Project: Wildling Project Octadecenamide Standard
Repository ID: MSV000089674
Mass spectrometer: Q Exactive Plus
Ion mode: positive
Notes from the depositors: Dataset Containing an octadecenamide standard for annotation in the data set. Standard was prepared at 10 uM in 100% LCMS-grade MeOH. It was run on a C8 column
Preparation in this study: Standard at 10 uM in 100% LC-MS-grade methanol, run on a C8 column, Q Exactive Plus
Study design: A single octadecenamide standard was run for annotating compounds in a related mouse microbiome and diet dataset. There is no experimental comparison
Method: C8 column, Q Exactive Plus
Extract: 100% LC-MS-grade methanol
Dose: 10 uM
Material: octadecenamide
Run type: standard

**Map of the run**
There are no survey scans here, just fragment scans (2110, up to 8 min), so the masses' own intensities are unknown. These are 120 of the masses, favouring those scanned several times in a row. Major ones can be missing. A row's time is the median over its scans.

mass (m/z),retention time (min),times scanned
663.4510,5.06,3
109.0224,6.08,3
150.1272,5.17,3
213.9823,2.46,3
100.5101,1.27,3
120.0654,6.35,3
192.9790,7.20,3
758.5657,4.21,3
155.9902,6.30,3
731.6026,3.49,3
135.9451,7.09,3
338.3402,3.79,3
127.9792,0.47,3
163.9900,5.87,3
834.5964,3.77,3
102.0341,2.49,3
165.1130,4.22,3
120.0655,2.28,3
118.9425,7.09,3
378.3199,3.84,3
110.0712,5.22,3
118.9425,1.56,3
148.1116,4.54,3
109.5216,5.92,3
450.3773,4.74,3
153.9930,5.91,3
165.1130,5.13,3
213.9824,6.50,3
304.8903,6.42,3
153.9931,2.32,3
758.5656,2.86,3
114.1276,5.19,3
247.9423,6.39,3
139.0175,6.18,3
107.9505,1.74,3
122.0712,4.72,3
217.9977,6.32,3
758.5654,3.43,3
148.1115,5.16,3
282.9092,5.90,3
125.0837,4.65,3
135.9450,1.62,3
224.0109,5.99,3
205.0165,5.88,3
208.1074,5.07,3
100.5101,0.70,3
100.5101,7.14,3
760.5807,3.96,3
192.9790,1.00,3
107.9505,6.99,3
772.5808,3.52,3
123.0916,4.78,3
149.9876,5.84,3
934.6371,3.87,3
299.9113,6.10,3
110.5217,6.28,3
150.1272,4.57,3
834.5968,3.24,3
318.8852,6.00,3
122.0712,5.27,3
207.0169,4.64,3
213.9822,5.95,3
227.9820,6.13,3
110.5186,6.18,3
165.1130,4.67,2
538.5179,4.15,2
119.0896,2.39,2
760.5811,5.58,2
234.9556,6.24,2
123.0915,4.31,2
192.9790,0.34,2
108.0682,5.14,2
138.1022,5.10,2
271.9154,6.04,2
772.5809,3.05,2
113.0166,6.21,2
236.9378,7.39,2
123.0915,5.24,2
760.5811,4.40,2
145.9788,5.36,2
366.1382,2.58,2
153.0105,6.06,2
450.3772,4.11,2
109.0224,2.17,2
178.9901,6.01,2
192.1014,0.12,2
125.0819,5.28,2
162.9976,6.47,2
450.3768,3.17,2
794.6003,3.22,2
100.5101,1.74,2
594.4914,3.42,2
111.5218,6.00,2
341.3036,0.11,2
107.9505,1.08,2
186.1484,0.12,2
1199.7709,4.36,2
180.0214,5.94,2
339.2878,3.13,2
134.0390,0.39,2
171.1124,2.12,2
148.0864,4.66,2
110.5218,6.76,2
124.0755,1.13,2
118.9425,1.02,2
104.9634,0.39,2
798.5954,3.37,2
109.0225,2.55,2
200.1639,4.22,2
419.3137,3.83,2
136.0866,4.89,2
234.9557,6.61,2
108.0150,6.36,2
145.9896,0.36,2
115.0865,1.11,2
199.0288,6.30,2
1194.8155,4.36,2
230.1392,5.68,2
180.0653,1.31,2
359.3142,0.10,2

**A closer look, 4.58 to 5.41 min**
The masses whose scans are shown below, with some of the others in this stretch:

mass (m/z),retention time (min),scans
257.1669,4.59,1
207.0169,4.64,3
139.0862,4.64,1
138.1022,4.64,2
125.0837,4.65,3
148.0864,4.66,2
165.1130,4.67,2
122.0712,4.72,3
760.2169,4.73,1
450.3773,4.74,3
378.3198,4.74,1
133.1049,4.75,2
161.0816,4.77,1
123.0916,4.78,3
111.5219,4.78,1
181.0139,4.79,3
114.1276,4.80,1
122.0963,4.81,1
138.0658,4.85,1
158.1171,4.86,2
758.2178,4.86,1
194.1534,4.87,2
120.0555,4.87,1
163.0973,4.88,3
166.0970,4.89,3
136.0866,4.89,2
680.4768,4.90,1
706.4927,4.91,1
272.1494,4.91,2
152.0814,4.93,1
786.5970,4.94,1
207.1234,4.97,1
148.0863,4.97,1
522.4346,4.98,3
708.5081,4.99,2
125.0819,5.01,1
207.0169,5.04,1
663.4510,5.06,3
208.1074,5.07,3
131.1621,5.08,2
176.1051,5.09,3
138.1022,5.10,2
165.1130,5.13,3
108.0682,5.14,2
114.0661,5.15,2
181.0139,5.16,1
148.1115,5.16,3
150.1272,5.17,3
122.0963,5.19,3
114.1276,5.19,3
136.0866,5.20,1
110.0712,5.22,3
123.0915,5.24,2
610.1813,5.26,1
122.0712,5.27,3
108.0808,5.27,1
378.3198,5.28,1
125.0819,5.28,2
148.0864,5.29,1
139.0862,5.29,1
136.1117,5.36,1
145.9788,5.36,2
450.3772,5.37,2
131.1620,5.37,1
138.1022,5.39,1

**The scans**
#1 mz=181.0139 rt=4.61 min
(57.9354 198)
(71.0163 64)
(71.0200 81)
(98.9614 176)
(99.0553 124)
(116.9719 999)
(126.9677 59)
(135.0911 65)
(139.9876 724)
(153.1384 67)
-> Reads as inorganic or metal-containing ion. Confidence 0.80.

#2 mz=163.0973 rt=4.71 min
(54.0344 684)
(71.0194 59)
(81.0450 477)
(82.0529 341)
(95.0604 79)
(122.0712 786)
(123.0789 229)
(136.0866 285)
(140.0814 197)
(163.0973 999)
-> Composition C8H11N4+; not identified further. Confidence 1.00.
Peak assignments: 54.0344 = C3H4N+; 81.0450 = C4H5N2+ (loss of C4H6N2); 95.0604 = C5H7N2+ (loss of C3H4N2); 122.0712 = C6H8N3+ (loss of C2H3N); 123.0789 = C6H9N3+•; 136.0866 = C7H10N3+ (loss of HCN); 163.0973 = C8H11N4+ precursor

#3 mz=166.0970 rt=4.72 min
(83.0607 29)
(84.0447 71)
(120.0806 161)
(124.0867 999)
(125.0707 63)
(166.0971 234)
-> Composition C8H12N3O+; not identified further. Confidence 0.99.
Peak assignments: 84.0447 = C4H6NO+ (loss of C4H6N2); 124.0867 = C6H10N3+ (loss of C2H2O); 125.0707 = C6H9N2O+ (loss of C2H3N); 166.0971 = C8H12N3O+ precursor

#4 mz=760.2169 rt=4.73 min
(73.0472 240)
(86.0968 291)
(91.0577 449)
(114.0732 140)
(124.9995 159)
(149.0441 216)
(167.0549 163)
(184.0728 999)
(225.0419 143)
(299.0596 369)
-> Low-mass fragments fit 86.0968 C5H12N+.

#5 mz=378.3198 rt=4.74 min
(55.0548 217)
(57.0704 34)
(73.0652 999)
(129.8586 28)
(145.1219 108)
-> Composition C20H44NO5+; not identified further. Confidence 0.98.
Chance of each structure: 1,6,11,16,21-pentaoxacyclopentacosane, C1CCOCCCCOCCCCOCCCCOCCCCOC1 as [M+NH4]+, p=0.31; 4-[4-[4-[4-(4-aminobutoxy)butoxy]butoxy]butoxy]butan-1-ol, NCCCCOCCCCOCCCCOCCCCOCCCCO as [M+H]+, p=0.06; other, p=0.63
Peak assignments: 55.0548 = C4H7+; 73.0652 = C4H9O+; 145.1219 = C8H17O2+

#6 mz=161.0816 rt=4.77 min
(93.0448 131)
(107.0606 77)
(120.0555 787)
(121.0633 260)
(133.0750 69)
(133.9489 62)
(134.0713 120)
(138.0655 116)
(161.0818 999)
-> Composition C8H9N4+; not identified further. Confidence 1.00.
Peak assignments: 93.0448 = C5H5N2+ (loss of C3H4N2); 107.0606 = C6H7N2+ (loss of C2H2N2); 120.0555 = C6H6N3+ (loss of C2H3N); 121.0633 = C6H7N3+•; 134.0713 = C7H8N3+ (loss of HCN); 161.0818 = C8H9N4+ precursor

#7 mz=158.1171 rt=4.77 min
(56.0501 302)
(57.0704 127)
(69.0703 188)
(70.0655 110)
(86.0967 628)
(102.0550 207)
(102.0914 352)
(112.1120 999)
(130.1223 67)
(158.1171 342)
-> Likely formula C8H15NO2 ([M+H]+, ion C8H16NO2+). Confidence 0.87.
Chance of each structure for C8H15NO2 [M+H]+: 2-(ethenylamino)-4-methylpentanoic acid, C=CNC(CC(C)C)C(=O)O, p=0.13; 2-methyl-4-(2-methylpropyl)-1,3-oxazolidin-5-one, CC(C)CC1NC(C)OC1=O, p=0.04; other, p=0.83
Peak assignments: 56.0501 = C3H6N+; 57.0704 = C4H9+; 69.0703 = C5H9+ (loss of C3H7NO2); 70.0655 = C4H8N+ (loss of C4H8O2); 86.0967 = C5H12N+ (loss of C3H4O2); 102.0550 = C4H8NO2+ (loss of C4H8); 102.0914 = C5H12NO+ (loss of C3H4O); 112.1120 = C7H14N+ (loss of CH2O2); 130.1223 = C7H16NO+ (loss of CO); 158.1171 = C8H16NO2+ precursor

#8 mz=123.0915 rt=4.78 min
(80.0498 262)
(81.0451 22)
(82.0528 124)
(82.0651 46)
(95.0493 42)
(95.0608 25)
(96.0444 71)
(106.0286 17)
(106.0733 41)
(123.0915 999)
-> Likely formula C7H10N2 ([M+H]+, ion C7H11N2+). Confidence 0.74.
Peak assignments: 80.0498 = C5H6N+ (loss of C2H5N); 81.0451 = C4H5N2+ (loss of C3H6); 82.0651 = C5H8N+ (loss of C2H3N); 95.0608 = C5H7N2+ (loss of C2H4); 123.0915 = C7H11N2+ precursor

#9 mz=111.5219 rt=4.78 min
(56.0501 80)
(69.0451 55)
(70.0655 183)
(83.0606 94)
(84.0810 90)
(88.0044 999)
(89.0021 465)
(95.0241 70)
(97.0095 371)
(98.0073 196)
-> Unknown.

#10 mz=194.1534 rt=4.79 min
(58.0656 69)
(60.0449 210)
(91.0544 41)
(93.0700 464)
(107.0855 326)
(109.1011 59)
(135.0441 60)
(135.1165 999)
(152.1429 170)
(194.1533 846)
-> Composition C12H20NO+; not identified further. Confidence 0.99.
Peak assignments: 58.0656 = C3H8N+; 60.0449 = C2H6NO+; 91.0544 = C7H7+; 93.0700 = C7H9+; 107.0855 = C8H11+ (loss of C4H9NO); 109.1011 = C8H13+ (loss of C4H7NO); 135.1165 = C10H15+ (loss of C2H5NO); 152.1429 = C10H18N+ (loss of C2H2O); 194.1533 = C12H20NO+ precursor

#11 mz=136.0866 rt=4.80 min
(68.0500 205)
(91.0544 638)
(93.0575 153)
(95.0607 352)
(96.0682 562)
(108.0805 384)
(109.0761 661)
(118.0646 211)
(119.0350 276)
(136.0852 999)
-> Composition C7H10N3+; not identified further. Confidence 1.00.
Peak assignments: 68.0500 = C4H6N+ (loss of C3H4N2); 95.0607 = C5H7N2+ (loss of C2H3N); 109.0761 = C6H9N2+ (loss of HCN)

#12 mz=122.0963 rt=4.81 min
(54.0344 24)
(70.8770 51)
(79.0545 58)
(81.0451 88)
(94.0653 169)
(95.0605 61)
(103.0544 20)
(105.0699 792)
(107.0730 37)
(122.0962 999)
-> [M+H]+ of C8H11N; a weak lead is Phenethylamine, NCCc1ccccc1 or something close to it. Confidence 0.62. Class: Benzene and substituted derivatives.
Chance of each structure for C8H11N [M+H]+: Phenethylamine, NCCc1ccccc1, p=0.44; other, p=0.56
Peak assignments: 79.0545 = C6H7+ (loss of C2H5N); 94.0653 = C6H8N+ (loss of C2H4); 105.0699 = C8H9+ (loss of NH3); 122.0962 = C8H12N+ precursor

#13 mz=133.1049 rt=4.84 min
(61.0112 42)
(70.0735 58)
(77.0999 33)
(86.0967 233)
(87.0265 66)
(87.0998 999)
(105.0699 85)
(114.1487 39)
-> Mass differences fit CH2O2 to 87.0998.

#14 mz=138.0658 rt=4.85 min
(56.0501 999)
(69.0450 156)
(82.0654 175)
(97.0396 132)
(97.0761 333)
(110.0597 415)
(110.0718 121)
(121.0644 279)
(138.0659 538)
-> Composition C6H8N3O+; not identified further. Confidence 1.00.
Peak assignments: 56.0501 = C3H6N+ (loss of C3H2N2O); 69.0450 = C3H5N2+ (loss of C3H3NO); 82.0654 = C5H8N+ (loss of CN2O); 97.0396 = C4H5N2O+ (loss of C2H3N); 110.0718 = C5H8N3+ (loss of CO); 138.0659 = C6H8N3O+ precursor

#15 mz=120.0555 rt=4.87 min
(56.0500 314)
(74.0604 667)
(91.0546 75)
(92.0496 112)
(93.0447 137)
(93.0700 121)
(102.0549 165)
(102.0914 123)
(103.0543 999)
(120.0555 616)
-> Composition C6H6N3+; not identified further. This ion alone may not settle the call.

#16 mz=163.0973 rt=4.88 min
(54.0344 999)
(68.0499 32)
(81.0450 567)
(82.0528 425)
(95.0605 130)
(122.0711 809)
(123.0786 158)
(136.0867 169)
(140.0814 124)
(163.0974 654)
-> Composition C8H11N4+; not identified further. Confidence 1.00.
Peak assignments: 54.0344 = C3H4N+; 81.0450 = C4H5N2+ (loss of C4H6N2); 95.0605 = C5H7N2+ (loss of C3H4N2); 122.0711 = C6H8N3+ (loss of C2H3N); 123.0786 = C6H9N3+•; 136.0867 = C7H10N3+ (loss of HCN); 163.0974 = C8H11N4+ precursor

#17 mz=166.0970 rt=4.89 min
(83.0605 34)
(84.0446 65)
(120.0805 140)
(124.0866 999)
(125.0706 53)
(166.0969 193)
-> Composition C8H12N3O+; not identified further. Confidence 0.99.
Peak assignments: 84.0446 = C4H6NO+ (loss of C4H6N2); 124.0866 = C6H10N3+ (loss of C2H2O); 125.0706 = C6H9N2O+ (loss of C2H3N); 166.0969 = C8H12N3O+ precursor

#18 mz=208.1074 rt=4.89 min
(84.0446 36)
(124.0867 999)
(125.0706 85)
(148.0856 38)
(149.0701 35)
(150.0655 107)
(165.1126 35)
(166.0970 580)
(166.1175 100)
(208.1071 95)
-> Composition C10H14N3O2+; not identified further. Confidence 0.99.
Peak assignments: 124.0867 = C6H10N3+ (loss of C4H4O2); 125.0706 = C6H9N2O+ (loss of C4H5NO); 150.0655 = C7H8N3O+ (loss of C3H6O); 166.0970 = C8H12N3O+ (loss of C2H2O); 208.1071 = C10H14N3O2+ precursor

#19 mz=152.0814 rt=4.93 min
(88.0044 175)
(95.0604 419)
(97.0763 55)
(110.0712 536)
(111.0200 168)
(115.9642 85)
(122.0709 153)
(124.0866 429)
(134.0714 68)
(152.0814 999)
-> Composition C7H10N3O+; not identified further. Confidence 0.99.
Peak assignments: 95.0604 = C5H7N2+ (loss of C2H3NO); 97.0763 = C5H9N2+ (loss of C2HNO); 110.0712 = C5H8N3+ (loss of C2H2O); 122.0709 = C6H8N3+ (loss of CH2O); 124.0866 = C6H10N3+ (loss of CO); 134.0714 = C7H8N3+ (loss of H2O); 152.0814 = C7H10N3O+ precursor

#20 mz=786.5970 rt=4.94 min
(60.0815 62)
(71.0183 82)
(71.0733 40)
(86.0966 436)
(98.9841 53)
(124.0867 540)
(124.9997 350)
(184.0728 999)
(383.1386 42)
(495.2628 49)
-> phosphatidylcholine; PC 36:2; C44H84NO8P; [M+H]+.
Peak assignments: 60.0815 = C3H10N+; 86.0966 = C5H12N+; 98.9841 = H4O4P+; 124.9997 = C2H6O4P+; 184.0728 = C5H15NO4P+

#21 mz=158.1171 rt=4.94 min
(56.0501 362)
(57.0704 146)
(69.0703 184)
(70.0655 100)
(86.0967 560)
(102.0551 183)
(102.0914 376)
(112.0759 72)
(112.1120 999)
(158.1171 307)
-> Likely formula C8H15NO2 ([M+H]+, ion C8H16NO2+). Confidence 0.86.
Chance of each structure for C8H15NO2 [M+H]+: 2-(ethenylamino)-4-methylpentanoic acid, C=CNC(CC(C)C)C(=O)O, p=0.13; 2-methyl-4-(2-methylpropyl)-1,3-oxazolidin-5-one, CC(C)CC1NC(C)OC1=O, p=0.04; other, p=0.83
Peak assignments: 56.0501 = C3H6N+; 57.0704 = C4H9+; 69.0703 = C5H9+ (loss of C3H7NO2); 70.0655 = C4H8N+ (loss of C4H8O2); 86.0967 = C5H12N+ (loss of C3H4O2); 102.0551 = C4H8NO2+ (loss of C4H8); 102.0914 = C5H12NO+ (loss of C3H4O); 112.0759 = C6H10NO+ (loss of C2H6O); 112.1120 = C7H14N+ (loss of CH2O2); 158.1171 = C8H16NO2+ precursor

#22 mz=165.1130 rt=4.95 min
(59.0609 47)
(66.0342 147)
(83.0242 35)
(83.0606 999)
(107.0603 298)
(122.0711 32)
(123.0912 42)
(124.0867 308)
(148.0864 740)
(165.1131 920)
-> Composition C8H13N4+; not identified further. Confidence 1.00.
Peak assignments: 59.0609 = C2H7N2+; 66.0342 = C4H4N+ (loss of C4H9N3); 83.0606 = C4H7N2+ (loss of C4H6N2); 107.0603 = C6H7N2+ (loss of C2H6N2); 123.0912 = C7H11N2+ (loss of CH2N2); 124.0867 = C6H10N3+ (loss of C2H3N); 148.0864 = C8H10N3+ (loss of NH3); 165.1131 = C8H13N4+ precursor

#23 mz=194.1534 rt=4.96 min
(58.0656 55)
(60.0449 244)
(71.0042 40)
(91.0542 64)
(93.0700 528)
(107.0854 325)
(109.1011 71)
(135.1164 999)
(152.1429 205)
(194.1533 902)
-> Composition C12H20NO+; not identified further. Confidence 0.99.
Peak assignments: 58.0656 = C3H8N+; 60.0449 = C2H6NO+; 91.0542 = C7H7+; 93.0700 = C7H9+; 107.0854 = C8H11+ (loss of C4H9NO); 109.1011 = C8H13+ (loss of C4H7NO); 135.1164 = C10H15+ (loss of C2H5NO); 152.1429 = C10H18N+ (loss of C2H2O); 194.1533 = C12H20NO+ precursor

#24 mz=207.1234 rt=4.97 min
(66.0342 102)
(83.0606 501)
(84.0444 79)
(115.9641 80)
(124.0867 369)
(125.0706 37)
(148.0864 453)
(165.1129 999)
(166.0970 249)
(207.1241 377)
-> Composition C10H15N4O+; not identified further. Confidence 0.95.
Peak assignments: 66.0342 = C4H4N+; 83.0606 = C4H7N2+; 84.0444 = C4H6NO+; 124.0867 = C6H10N3+ (loss of C4H5NO); 148.0864 = C8H10N3+ (loss of C2H5NO); 165.1129 = C8H13N4+ (loss of C2H2O); 166.0970 = C8H12N3O+ (loss of C2H3N); 207.1241 = C10H15N4O+ precursor

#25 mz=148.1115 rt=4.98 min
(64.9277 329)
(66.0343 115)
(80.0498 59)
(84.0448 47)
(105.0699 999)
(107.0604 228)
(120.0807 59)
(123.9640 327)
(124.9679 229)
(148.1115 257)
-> Composition C10H14N+; not identified further. Confidence 0.99.
Chance of each structure for C10H13N [M+H]+: N-(2-phenylethyl)ethanimine, CC=NCCc1ccccc1, p=0.28; 1-(2-phenylethyl)aziridine, c1ccc(CCN2CC2)cc1, p=0.04; other, p=0.68
Peak assignments: 66.0343 = C4H4N+ (loss of C6H10); 80.0498 = C5H6N+ (loss of C5H8); 105.0699 = C8H9+ (loss of C2H5N); 120.0807 = C8H10N+ (loss of C2H4); 148.1115 = C10H14N+ precursor

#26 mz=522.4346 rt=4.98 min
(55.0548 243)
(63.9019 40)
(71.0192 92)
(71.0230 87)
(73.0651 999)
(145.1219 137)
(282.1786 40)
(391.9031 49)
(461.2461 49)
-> Formula candidates: C28H60NO7+, score 0.57. If C28H60NO7+: peaks explained: 145.1219 C8H17O2+, 73.0651 C4H9O+, 55.0548 C4H7+.

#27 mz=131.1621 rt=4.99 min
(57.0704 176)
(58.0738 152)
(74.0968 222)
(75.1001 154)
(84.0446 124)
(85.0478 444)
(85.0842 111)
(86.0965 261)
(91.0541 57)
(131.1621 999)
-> Mass differences fit C4H8 to 75.1001.

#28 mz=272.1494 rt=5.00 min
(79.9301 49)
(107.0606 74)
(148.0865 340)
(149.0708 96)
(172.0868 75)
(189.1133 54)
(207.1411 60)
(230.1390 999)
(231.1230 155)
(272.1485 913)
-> Mass differences fit C2H2O to 230.1390. Formula candidates: C14H18N5O+, score 0.90. The first would be C14H17N5O as [M+H]+. If C14H18N5O+: fragments: 231.1230 C12H15N4O+, 230.1390 C12H16N5+, 189.1133 C10H13N4+, 172.0868 C10H10N3+, 149.0708 C8H9N2O+, 148.0865 C8H10N3+, 107.0606 C6H7N2+.

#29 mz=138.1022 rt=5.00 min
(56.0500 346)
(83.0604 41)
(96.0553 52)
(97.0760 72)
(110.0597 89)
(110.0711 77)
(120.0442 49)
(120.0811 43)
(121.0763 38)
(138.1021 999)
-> Composition C7H12N3+; not identified further. Confidence 0.96.
Peak assignments: 56.0500 = C3H6N+ (loss of C4H6N2); 83.0604 = C4H7N2+ (loss of C3H5N); 96.0553 = C4H6N3+ (loss of C3H6); 97.0760 = C5H9N2+ (loss of C2H3N); 110.0711 = C5H8N3+ (loss of C2H4); 121.0763 = C7H9N2+ (loss of NH3); 138.1021 = C7H12N3+ precursor

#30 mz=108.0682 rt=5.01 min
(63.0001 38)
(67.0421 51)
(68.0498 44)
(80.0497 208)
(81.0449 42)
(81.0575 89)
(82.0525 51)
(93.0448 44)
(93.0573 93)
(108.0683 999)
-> Mass differences fit HCN to 81.0575. Low-mass fragments fit 93.0448 C5H5N2+, 81.0449 C4H5N2+, 80.0497 C5H6N+, 68.0498 C4H6N+.

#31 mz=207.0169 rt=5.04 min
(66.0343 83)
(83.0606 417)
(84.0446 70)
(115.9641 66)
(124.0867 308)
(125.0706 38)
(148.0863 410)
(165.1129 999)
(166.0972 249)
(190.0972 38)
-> Low-mass fragments fit 84.0446 C4H6NO+, 83.0606 C4H7N2+, 66.0343 C4H4N+.

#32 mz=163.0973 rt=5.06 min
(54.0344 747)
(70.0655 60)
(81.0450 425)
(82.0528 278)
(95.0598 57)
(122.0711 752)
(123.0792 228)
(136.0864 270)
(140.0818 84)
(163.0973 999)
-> Composition C8H11N4+; not identified further. Confidence 1.00.
Peak assignments: 54.0344 = C3H4N+; 70.0655 = C4H8N+ (loss of C4H3N3); 81.0450 = C4H5N2+ (loss of C4H6N2); 95.0598 = C5H7N2+ (loss of C3H4N2); 122.0711 = C6H8N3+ (loss of C2H3N); 123.0792 = C6H9N3+•; 136.0864 = C7H10N3+ (loss of HCN); 163.0973 = C8H11N4+ precursor

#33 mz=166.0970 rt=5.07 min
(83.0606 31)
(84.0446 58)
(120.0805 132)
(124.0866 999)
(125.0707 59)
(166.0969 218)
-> Composition C8H12N3O+; not identified further. Confidence 0.99.
Peak assignments: 84.0446 = C4H6NO+ (loss of C4H6N2); 124.0866 = C6H10N3+ (loss of C2H2O); 125.0707 = C6H9N2O+ (loss of C2H3N); 166.0969 = C8H12N3O+ precursor

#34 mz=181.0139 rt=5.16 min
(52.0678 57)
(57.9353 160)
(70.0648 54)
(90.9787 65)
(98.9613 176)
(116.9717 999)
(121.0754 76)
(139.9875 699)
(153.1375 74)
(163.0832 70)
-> Reads as inorganic or metal-containing ion. Confidence 0.80.

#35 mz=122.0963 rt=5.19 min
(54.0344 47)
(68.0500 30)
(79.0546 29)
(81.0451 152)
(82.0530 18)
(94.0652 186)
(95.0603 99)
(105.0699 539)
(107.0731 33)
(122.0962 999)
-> [M+H]+ of C8H11N; a weak lead is Phenethylamine, NCCc1ccccc1 or something close to it. Confidence 0.59. Class: Benzene and substituted derivatives.
Chance of each structure for C8H11N [M+H]+: Phenethylamine, NCCc1ccccc1, p=0.21; other, p=0.79
Peak assignments: 54.0344 = C3H4N+ (loss of C5H8); 68.0500 = C4H6N+ (loss of C4H6); 79.0546 = C6H7+ (loss of C2H5N); 94.0652 = C6H8N+ (loss of C2H4); 105.0699 = C8H9+ (loss of NH3); 122.0962 = C8H12N+ precursor

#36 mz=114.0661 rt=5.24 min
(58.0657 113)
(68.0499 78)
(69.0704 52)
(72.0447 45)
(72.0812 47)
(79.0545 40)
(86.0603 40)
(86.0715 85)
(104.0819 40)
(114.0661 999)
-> Likely formula C4H7N3O ([M+H]+, ion C4H8N3O+).

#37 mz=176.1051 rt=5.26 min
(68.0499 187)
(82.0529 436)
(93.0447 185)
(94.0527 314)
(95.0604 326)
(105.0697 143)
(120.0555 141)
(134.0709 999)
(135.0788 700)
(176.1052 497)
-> Low-mass fragments fit 134.0709 C7H8N3+, 120.0555 C6H6N3+, 105.0697 C8H9+, 68.0499 C4H6N+.

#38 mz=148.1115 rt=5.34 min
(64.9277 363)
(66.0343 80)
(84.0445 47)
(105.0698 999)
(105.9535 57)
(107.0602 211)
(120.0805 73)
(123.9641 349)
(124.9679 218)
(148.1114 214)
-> Composition C10H14N+; not identified further.

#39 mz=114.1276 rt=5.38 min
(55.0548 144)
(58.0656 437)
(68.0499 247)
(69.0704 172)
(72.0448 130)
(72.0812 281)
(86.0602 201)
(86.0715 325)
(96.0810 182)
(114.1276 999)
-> Likely formula C7H15N ([M+H]+, ion C7H16N+).

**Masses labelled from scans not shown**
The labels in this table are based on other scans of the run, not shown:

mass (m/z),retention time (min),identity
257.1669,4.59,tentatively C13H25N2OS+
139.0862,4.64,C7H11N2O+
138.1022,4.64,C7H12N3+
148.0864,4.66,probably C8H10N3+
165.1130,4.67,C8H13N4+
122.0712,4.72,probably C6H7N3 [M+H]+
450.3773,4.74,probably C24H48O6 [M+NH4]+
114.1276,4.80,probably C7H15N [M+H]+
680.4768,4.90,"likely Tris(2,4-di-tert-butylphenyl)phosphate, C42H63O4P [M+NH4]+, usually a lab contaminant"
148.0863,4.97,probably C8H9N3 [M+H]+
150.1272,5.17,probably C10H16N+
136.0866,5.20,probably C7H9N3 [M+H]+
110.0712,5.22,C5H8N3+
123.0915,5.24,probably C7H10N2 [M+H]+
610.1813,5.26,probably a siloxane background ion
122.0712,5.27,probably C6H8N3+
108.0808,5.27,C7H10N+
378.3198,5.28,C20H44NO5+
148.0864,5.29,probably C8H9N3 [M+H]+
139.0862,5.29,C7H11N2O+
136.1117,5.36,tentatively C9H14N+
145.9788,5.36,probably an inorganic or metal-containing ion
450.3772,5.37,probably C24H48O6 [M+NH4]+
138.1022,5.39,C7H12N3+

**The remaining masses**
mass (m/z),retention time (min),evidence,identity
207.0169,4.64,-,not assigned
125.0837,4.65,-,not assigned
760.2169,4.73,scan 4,not assigned
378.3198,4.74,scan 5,C20H44NO5+
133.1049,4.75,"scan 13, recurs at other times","not assigned (perhaps background, or a peak's tail)"
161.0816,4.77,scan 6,C8H9N4+
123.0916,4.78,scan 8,probably C7H10N2 [M+H]+
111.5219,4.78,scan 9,not assigned
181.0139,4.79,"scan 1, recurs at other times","probably an inorganic or metal-containing ion (perhaps background, or a peak's tail)"
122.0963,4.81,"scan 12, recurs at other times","tentatively Phenethylamine or an isomer, C8H11N [M+H]+ (perhaps background, or a peak's tail)"
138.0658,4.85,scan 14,C6H8N3O+
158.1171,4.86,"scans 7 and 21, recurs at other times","probably C8H15NO2 [M+H]+ (perhaps background, or a peak's tail)"
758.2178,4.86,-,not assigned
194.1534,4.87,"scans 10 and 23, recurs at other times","C12H20NO+ (perhaps background, or a peak's tail)"
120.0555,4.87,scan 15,probably C6H6N3+
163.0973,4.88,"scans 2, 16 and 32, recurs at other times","C8H11N4+ (perhaps background, or a peak's tail)"
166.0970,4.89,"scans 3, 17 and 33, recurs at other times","C8H12N3O+ (perhaps background, or a peak's tail)"
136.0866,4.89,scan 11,C7H10N3+
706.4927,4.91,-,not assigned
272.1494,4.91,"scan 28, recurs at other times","not assigned (perhaps background, or a peak's tail)"
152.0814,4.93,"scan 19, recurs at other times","C7H10N3O+ (perhaps background, or a peak's tail)"
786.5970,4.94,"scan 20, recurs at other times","PC 36:2, C44H84NO8P [M+H]+ (perhaps background, or a peak's tail)"
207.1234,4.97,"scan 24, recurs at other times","C10H15N4O+ (perhaps background, or a peak's tail)"
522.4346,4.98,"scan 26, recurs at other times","not assigned (perhaps background, or a peak's tail)"
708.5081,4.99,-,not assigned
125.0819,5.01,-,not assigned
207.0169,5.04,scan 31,not assigned
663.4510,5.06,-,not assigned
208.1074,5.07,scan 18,C10H14N3O2+
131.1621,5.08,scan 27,not assigned
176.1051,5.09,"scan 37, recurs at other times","not assigned (perhaps background, or a peak's tail)"
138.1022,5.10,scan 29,C7H12N3+
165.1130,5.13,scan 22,C8H13N4+
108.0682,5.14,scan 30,not assigned
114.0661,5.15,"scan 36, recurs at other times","probably C4H7N3O [M+H]+ (perhaps background, or a peak's tail)"
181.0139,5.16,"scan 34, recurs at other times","probably an inorganic or metal-containing ion (perhaps background, or a peak's tail)"
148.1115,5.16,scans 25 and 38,C10H14N+
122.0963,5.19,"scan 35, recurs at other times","tentatively Phenethylamine or an isomer, C8H11N [M+H]+ (perhaps background, or a peak's tail)"
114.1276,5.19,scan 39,probably C7H15N [M+H]+
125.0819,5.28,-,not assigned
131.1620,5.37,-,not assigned